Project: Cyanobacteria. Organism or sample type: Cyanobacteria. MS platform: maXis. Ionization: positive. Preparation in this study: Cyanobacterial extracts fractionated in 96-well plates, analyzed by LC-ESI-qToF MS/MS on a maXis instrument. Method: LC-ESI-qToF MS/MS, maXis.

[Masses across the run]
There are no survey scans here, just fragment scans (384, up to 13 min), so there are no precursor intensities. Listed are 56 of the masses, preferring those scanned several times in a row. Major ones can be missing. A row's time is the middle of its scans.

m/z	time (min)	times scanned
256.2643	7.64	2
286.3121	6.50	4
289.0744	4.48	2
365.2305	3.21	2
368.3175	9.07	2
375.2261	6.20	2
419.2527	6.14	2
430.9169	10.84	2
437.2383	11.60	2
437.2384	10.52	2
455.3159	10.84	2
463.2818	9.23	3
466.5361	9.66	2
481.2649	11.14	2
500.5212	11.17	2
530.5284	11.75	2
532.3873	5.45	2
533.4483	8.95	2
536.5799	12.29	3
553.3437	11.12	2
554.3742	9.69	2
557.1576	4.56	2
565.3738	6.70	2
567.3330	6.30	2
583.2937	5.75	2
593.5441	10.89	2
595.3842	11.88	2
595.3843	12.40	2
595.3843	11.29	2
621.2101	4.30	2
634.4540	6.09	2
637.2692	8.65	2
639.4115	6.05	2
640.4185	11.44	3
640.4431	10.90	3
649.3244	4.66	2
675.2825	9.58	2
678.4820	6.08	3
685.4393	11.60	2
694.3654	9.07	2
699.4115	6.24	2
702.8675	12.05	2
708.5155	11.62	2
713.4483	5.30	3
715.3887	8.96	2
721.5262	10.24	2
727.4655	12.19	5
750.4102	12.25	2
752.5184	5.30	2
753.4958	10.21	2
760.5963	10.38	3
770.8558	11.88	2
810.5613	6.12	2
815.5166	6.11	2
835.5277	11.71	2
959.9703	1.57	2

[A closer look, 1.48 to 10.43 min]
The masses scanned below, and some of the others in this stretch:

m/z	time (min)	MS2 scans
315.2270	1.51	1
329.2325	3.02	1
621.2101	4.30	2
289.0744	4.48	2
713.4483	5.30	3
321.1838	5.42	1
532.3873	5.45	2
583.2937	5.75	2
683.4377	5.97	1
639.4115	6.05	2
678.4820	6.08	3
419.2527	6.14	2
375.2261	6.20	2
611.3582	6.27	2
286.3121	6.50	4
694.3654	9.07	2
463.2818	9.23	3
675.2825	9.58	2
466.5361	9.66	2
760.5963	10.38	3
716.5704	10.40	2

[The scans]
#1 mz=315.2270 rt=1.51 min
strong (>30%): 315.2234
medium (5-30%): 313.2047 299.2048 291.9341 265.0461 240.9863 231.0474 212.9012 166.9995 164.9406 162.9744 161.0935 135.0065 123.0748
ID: Tentative composition C14H32N2NaO4+. Another ion of the same compound would help confirm this.

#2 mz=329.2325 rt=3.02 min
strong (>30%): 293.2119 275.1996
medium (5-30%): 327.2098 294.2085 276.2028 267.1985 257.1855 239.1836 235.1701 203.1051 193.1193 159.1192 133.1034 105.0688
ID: Tentative composition C18H33O5+.

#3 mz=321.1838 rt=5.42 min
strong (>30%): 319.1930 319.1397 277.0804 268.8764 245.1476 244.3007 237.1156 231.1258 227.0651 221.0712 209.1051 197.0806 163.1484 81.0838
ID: Tentative composition C20H26NaO2+. Another ion of the same compound would help confirm this.

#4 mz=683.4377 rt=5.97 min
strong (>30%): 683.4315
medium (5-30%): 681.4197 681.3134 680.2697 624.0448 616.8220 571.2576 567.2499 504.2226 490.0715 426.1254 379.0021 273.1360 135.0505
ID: Tentative composition C35H64NaO11+. Another ion of the same compound would help confirm this.

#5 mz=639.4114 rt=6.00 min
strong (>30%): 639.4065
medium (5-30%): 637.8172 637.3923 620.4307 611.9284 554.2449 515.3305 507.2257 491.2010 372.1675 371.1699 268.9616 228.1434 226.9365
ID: Tentative composition C33H60NaO10+. Another ion of the same compound would help confirm this.

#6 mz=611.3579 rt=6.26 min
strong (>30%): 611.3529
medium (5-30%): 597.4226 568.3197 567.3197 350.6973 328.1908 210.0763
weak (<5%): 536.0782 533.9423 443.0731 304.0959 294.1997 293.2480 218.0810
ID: Tentative composition C31H56KO9+. Another ion of the same compound would help confirm this.

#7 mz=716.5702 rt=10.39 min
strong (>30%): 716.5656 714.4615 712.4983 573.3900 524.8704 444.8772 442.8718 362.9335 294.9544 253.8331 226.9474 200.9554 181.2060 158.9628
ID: Tentative composition C40H78NO9+. Another ion of the same compound would help confirm this. Much of the strong signal is not assigned to this ion.

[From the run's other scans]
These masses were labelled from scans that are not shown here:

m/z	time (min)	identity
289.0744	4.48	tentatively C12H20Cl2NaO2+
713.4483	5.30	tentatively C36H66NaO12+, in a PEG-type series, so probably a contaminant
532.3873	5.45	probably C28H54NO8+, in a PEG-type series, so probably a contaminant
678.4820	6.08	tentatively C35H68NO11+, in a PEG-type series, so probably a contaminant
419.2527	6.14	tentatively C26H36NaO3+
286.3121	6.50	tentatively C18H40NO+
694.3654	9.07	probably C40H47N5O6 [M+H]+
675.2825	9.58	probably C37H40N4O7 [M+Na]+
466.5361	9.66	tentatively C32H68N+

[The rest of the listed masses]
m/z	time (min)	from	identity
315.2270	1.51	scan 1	tentatively C14H32N2NaO4+
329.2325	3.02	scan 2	tentatively C18H33O5+
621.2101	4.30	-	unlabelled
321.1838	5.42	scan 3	tentatively C20H26NaO2+
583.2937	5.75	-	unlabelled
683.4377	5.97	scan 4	tentatively C35H64NaO11+, in a PEG-type series, so probably a contaminant
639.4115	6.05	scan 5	tentatively C33H60NaO10+, in a PEG-type series, so probably a contaminant
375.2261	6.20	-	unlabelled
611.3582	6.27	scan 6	tentatively C31H56KO9+
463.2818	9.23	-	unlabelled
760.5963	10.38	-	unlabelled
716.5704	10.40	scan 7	tentatively C40H78NO9+ (the spectrum may be mixed)